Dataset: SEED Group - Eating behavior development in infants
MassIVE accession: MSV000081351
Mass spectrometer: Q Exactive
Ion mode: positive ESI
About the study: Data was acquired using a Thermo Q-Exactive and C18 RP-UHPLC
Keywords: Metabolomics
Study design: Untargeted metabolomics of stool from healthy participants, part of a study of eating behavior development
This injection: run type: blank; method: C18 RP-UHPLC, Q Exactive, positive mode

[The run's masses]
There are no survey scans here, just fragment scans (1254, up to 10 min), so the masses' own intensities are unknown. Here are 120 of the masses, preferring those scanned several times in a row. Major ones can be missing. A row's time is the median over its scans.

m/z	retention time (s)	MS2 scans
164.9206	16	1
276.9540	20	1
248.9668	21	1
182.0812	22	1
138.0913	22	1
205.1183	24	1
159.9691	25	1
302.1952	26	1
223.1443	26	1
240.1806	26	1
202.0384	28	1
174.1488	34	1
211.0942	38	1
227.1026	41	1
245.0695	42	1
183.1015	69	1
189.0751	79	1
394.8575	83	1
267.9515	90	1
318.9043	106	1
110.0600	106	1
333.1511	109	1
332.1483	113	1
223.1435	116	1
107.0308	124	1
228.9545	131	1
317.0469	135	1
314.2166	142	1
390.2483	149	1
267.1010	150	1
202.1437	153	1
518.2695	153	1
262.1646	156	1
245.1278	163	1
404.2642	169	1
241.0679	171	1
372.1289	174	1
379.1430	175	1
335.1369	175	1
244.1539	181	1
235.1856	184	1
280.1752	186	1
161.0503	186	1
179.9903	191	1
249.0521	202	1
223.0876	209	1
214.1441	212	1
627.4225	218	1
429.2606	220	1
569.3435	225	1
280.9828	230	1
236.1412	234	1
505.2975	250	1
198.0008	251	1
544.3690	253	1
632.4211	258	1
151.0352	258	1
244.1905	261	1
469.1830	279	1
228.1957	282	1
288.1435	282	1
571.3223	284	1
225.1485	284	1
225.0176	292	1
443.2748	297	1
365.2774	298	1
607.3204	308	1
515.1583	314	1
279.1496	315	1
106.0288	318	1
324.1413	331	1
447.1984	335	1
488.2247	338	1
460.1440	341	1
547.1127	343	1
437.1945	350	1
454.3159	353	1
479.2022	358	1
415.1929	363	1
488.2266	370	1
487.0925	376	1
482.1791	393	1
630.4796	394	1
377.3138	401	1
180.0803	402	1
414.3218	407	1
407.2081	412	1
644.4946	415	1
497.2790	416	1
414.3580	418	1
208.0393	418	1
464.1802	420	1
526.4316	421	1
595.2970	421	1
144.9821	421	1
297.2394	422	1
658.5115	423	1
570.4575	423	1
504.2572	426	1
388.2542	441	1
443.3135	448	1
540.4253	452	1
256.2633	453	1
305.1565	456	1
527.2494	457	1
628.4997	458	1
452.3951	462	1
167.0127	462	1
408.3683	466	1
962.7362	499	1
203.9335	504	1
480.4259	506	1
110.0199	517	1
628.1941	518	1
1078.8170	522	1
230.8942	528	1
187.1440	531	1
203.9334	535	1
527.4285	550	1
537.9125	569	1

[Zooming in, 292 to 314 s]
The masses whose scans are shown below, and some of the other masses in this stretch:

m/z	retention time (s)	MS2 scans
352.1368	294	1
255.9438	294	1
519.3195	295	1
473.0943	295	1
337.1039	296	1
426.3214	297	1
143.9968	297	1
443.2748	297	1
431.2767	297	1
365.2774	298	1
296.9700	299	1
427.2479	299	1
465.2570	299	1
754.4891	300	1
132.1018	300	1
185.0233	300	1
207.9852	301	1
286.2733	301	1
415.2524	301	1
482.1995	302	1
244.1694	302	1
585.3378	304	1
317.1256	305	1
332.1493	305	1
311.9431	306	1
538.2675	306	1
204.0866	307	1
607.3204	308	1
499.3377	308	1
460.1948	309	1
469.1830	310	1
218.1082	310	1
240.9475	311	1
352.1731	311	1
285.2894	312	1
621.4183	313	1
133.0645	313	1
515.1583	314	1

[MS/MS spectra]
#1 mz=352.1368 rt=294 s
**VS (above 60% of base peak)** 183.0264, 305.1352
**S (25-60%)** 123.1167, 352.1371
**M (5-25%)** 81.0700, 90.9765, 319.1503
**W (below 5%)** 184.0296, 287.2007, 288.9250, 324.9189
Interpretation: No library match. Candidate ion formulas, none certain: C21H22NO2S+ 0.35; C15H23NNaO7+ 0.16. Low-mass fragments fit 123.1167 C9H15+, 81.0700 C6H9+.

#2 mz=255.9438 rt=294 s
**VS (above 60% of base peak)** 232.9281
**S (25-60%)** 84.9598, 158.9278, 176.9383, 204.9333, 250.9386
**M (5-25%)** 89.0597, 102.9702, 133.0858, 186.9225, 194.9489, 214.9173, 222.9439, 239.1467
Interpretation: Reads as inorganic or metal-containing ion.

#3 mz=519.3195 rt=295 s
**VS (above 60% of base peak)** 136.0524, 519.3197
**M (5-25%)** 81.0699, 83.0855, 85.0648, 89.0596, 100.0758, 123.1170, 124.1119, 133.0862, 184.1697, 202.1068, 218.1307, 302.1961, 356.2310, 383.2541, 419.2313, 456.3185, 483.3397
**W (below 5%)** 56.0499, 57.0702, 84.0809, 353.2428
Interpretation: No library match. Candidate ion formulas, none certain: C25H48N2O7P+ 0.21. Low-mass fragments fit 133.0862 C6H13O3+, 124.1119 C8H14N+, 123.1170 C9H15+, 100.0758 C5H10NO+, 89.0596 C4H9O2+, 83.0855 C6H11+, 81.0699 C6H9+.

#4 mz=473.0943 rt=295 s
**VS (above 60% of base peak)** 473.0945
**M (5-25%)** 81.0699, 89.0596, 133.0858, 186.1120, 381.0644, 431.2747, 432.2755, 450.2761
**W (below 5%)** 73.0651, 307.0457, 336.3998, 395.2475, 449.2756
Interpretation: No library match. Formula: undetermined. Low-mass fragments fit 89.0596 C4H9O2+, 81.0699 C6H9+, 73.0651 C4H9O+.

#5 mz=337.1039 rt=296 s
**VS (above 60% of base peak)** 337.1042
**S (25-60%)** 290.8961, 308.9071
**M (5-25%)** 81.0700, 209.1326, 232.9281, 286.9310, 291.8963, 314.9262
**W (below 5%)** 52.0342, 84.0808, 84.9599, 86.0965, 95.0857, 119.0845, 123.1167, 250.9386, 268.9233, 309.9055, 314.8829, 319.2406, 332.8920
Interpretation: The ion is C18H18NaO5+. This ion alone may not settle the call.

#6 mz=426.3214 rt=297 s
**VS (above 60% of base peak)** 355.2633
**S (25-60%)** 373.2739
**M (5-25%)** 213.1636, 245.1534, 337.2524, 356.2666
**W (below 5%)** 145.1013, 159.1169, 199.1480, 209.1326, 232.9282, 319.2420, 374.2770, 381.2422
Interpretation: Putatively cholic acid (C24H40O5, [M+NH4]+): CC12CCC(O)CC1CC(O)C1C2CC(O)C2(C)C(C(C)CCC(=O)O)CCC12.
Peaks: 373.2739 C24H37O3+; 355.2633 C24H35O2+; 337.2524 C24H33O+; 213.1636 C16H21+; 209.1326 C16H17+; 199.1480 C15H19+; 159.1169 C12H15+; 145.1013 C11H13+

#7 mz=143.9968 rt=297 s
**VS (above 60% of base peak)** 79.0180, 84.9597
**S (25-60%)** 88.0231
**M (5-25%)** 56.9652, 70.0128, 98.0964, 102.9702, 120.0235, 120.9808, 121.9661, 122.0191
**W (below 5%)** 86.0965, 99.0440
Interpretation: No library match. Formula: undetermined. Low-mass fragments fit 79.0180 C5H3O+.

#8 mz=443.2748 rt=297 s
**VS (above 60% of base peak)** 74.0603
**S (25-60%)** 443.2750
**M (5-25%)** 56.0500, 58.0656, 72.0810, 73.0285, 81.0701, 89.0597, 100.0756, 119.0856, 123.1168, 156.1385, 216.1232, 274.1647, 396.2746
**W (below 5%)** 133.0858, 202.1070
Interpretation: Likely formula C22H38N2O7 ([M+H]+, ion C22H39N2O7+).
Peaks: 443.2750 C22H39N2O7+ (precursor); 274.1647 C13H24NO5+; 216.1232 C10H18NO4+; 156.1385 C9H18NO+; 133.0858 C6H13O3+; 123.1168 C9H15+; 119.0856 C9H11+; 100.0756 C5H10NO+; 89.0597 C4H9O2+; 81.0701 C6H9+; 74.0603 C3H8NO+; 73.0285 C3H5O2+; 72.0810 C4H10N+; 58.0656 C3H8N+; 56.0500 C3H6N+

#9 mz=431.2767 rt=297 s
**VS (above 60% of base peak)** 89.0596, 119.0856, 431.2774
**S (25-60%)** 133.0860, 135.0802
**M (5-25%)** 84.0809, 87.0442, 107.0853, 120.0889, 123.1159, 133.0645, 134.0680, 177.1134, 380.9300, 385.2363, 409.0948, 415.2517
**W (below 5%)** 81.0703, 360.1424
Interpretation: Appears at about the same time as scan 6, and together they fit one molecule, C24H40O5, as [M+NH4]+ there and [M+Na]+ here. The ion is then C24H40NaO5+.
Peaks: 431.2774 C24H40NaO5+ (precursor); 385.2363 C22H34NaO4+; 135.0802 C9H11O+; 133.0645 C9H9O+; 123.1159 C9H15+; 119.0856 C9H11+; 107.0853 C8H11+; 87.0442 C4H7O2+; 81.0703 C6H9+

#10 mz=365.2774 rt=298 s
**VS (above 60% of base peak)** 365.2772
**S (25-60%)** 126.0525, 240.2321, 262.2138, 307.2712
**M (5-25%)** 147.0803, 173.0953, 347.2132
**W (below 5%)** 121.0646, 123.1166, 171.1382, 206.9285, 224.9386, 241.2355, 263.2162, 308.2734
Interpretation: [M+Na]+ of C19H38N2O3: Lauramidopropyl betaine, CCCCCCCCCCCC(=O)NCCC[N+](C)(C)CC(=O)[O-], or an isomer much like it. Class: Carboxylic acids and derivatives.
Peaks: 365.2772 C19H38N2NaO3+ (precursor); 307.2712 C17H36N2NaO+; 262.2138 C15H29NNaO+; 240.2321 C15H30NO+; 173.0953 C12H13O+; 147.0803 C10H11O+; 126.0525 C4H9NNaO2+; 123.1166 C9H15+

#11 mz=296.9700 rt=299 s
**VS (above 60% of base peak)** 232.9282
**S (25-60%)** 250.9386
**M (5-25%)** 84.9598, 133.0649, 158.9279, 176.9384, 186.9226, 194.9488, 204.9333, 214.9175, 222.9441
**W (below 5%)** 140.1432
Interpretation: Reads as inorganic or metal-containing ion.

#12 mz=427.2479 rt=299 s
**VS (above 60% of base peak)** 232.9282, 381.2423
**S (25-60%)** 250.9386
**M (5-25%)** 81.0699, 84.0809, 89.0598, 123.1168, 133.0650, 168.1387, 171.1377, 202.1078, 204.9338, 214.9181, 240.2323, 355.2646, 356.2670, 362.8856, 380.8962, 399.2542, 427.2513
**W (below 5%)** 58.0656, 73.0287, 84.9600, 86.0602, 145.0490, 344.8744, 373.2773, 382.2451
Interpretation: Tentative composition C26H35O5+. Some main peaks are unassigned, so the spectrum may be mixed.

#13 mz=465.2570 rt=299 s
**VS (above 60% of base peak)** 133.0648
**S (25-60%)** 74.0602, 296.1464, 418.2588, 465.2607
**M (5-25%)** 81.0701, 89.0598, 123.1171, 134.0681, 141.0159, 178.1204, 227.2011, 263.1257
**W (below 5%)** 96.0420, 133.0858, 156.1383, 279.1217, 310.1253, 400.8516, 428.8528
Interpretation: Appears at about the same time as scan 8, and the two masses fit one molecule, C22H38N2O7, as [M+H]+ there and [M+Na]+ here. That would make the ion C22H38N2NaO7+.
Peaks: 465.2607 C22H38N2NaO7+ (precursor); 310.1253 C13H21NNaO6+; 296.1464 C13H23NNaO5+; 263.1257 C13H20NaO4+; 227.2011 C14H27O2+; 178.1204 C9H17NNaO+; 141.0159 C4H6NaO4+; 133.0858 C6H13O3+; 133.0648 C9H9O+; 123.1171 C9H15+; 89.0598 C4H9O2+; 81.0701 C6H9+; 74.0602 C3H8NO+

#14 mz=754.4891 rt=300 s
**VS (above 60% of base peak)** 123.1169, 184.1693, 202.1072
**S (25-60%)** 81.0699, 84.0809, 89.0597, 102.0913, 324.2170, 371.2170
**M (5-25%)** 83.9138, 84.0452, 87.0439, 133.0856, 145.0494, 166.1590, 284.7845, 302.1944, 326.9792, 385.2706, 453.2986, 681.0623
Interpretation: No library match. Candidate ion formulas, none certain: C44H68NO9+ 0.41. Low-mass fragments fit 166.1590 C11H20N+, 123.1169 C9H15+, 89.0597 C4H9O2+, 87.0439 C4H7O2+, 84.0809 C5H10N+, 84.0452 C4H6NO+, 81.0699 C6H9+.

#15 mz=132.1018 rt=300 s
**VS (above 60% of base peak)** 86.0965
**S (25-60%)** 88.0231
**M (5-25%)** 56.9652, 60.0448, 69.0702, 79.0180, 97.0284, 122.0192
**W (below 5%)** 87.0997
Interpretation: [M+H]+ of C6H13NO2; a weak lead is Leucine, CC(C)CC(N)C(=O)O or something close to it. Class: Carboxylic acids and derivatives.
Peaks: 86.0965 C5H12N+; 69.0702 C5H9+; 60.0448 C2H6NO+

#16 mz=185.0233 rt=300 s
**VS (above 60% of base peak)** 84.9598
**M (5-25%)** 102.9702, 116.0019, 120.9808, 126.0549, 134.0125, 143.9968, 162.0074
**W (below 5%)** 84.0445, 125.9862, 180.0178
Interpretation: Reads as calcium adduct ion (CaC5H9N2O3+).

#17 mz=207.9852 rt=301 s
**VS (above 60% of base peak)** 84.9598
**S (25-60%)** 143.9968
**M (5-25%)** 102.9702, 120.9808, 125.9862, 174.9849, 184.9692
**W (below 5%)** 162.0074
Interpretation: Reads as inorganic or metal-containing ion.

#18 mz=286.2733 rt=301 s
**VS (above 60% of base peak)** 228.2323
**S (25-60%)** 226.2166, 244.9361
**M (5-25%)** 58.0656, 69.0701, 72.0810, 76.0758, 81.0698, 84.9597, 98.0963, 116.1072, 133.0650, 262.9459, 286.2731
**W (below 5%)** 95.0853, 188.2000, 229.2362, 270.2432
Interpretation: The ion is C17H36NO2+.
Peaks: 286.2731 C17H36NO2+ (precursor); 228.2323 C14H30NO+; 226.2166 C14H28NO+; 188.2000 C11H26NO+; 116.1072 C6H14NO+; 98.0963 C6H12N+; 81.0698 C6H9+; 76.0758 C3H10NO+; 72.0810 C4H10N+; 69.0701 C5H9+; 58.0656 C3H8N+

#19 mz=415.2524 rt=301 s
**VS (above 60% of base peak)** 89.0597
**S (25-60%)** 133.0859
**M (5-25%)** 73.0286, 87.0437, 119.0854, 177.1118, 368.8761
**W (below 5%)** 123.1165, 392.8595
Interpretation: Tentatively Nonaethylene glycol, OCCOCCOCCOCCOCCOCCOCCOCCOCCO (C18H38O10, [M+H]+).
Peaks: 177.1118 C8H17O4+; 133.0859 C6H13O3+; 123.1165 C9H15+; 119.0854 C9H11+; 89.0597 C4H9O2+; 87.0437 C4H7O2+; 73.0286 C3H5O2+
Candidates for C18H38O10 [M+H]+, with the chance of each: Nonaethylene glycol, OCCOCCOCCOCCOCCOCCOCCOCCOCCO (60%); something else (40%)

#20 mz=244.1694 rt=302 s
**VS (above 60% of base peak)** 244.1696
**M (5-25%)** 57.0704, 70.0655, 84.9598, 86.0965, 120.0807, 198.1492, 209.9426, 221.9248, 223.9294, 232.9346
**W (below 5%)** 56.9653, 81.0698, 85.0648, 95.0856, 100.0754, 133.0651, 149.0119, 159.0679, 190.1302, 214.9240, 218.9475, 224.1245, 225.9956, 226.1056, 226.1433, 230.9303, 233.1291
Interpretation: Tentative composition C16H22NO+.

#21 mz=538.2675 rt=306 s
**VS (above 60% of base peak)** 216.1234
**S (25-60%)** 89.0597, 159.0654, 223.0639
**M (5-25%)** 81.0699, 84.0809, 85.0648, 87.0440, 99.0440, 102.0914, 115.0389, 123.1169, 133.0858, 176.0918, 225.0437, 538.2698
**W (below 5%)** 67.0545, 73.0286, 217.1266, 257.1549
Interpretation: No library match. Formula: undetermined. Low-mass fragments fit 123.1169 C9H15+, 115.0389 C5H7O3+, 102.0914 C5H12NO+, 89.0597 C4H9O2+, 87.0440 C4H7O2+, 85.0648 C5H9O+, 84.0809 C5H10N+, 81.0699 C6H9+.

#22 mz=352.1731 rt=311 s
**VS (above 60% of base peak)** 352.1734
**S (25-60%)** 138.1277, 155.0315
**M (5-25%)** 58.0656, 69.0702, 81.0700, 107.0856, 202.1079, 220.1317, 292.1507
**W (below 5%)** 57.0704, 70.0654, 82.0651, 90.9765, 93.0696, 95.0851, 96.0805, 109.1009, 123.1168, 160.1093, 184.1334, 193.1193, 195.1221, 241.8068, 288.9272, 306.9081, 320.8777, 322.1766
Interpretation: Likely formula C16H27NO6 ([M+Na]+, ion C16H27NNaO6+).
Peaks: 352.1734 C16H27NNaO6+ (precursor); 292.1507 C14H23NNaO4+; 220.1317 C11H19NNaO2+; 202.1079 C9H16NO4+; 193.1193 C10H18NaO2+; 184.1334 C10H18NO2+; 160.1093 C9H15NNa+; 155.0315 C5H8NaO4+; 138.1277 C9H16N+; 123.1168 C9H15+; 109.1009 C8H13+; 107.0856 C8H11+; 96.0805 C6H10N+; 93.0696 C7H9+; 82.0651 C5H8N+; 81.0700 C6H9+; 70.0654 C4H8N+; 69.0702 C5H9+; 58.0656 C3H8N+; 57.0704 C4H9+

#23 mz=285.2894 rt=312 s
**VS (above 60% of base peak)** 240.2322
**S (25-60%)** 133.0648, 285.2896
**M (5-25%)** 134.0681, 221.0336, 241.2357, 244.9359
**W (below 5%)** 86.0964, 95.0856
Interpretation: [M+H]+ of C17H36N2O; probably N-[3-(Dimethylamino)propyl]dodecanamide, CCCCCCCCCCCC(=O)NCCCN(C)C or a near isomer.
Peaks: 285.2896 C17H37N2O+ (precursor); 240.2322 C15H30NO+

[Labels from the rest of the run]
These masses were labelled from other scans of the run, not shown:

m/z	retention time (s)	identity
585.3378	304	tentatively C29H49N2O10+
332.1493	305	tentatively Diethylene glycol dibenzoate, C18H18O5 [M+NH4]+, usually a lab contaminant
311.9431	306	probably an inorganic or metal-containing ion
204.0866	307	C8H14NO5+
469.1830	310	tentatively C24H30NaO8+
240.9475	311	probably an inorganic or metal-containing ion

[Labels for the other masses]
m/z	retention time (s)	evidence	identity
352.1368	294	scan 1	not assigned
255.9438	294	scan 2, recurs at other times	probably an inorganic or metal-containing ion (perhaps background, or a peak's tail)
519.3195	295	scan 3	not assigned
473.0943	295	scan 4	not assigned
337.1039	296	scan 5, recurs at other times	probably C18H18NaO5+ (perhaps background, or a peak's tail)
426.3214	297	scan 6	putatively cholic acid, C24H40O5 [M+NH4]+
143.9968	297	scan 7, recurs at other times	not assigned (perhaps background, or a peak's tail)
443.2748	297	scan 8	probably C22H38N2O7 [M+H]+
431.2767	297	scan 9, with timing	probably [M+Na]+ of the molecule that gives 426.3214 (putatively cholic acid)
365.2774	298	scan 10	Lauramidopropyl betaine or an isomer, C19H38N2O3 [M+Na]+, usually a lab contaminant
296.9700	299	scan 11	probably an inorganic or metal-containing ion
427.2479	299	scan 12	tentatively C26H35O5+ (the spectrum may be mixed)
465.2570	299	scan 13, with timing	probably [M+Na]+ of the molecule that gives 443.2748 (C22H38N2O7)
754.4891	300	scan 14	not assigned
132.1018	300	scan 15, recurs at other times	tentatively Leucine or an isomer, C6H13NO2 [M+H]+ (perhaps background, or a peak's tail)
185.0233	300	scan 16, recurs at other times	probably a calcium adduct ion (perhaps background, or a peak's tail)
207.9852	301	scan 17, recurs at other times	probably an inorganic or metal-containing ion (perhaps background, or a peak's tail)
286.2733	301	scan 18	C17H36NO2+
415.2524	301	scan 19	tentatively Nonaethylene glycol, C18H38O10 [M+H]+, usually a lab contaminant
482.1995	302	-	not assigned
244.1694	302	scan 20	tentatively C16H22NO+
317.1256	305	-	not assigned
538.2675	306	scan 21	not assigned
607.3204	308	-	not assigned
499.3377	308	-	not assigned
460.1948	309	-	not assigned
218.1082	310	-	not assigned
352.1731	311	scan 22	probably C16H27NO6 [M+Na]+
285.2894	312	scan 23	likely N-[3-(Dimethylamino)propyl]dodecanamide or an isomer, C17H36N2O [M+H]+, usually a lab contaminant
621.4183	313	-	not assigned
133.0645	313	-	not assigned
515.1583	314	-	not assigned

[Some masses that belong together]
- At 297 s, 2 masses probably come from one molecule, putatively cholic acid (C24H40O5): 426.3214 [M+NH4]+ and 431.2767 [M+Na]+.
- At 297 s, 2 masses probably come from one molecule, C22H38N2O7: 443.2748 [M+H]+ and 465.2570 [M+Na]+.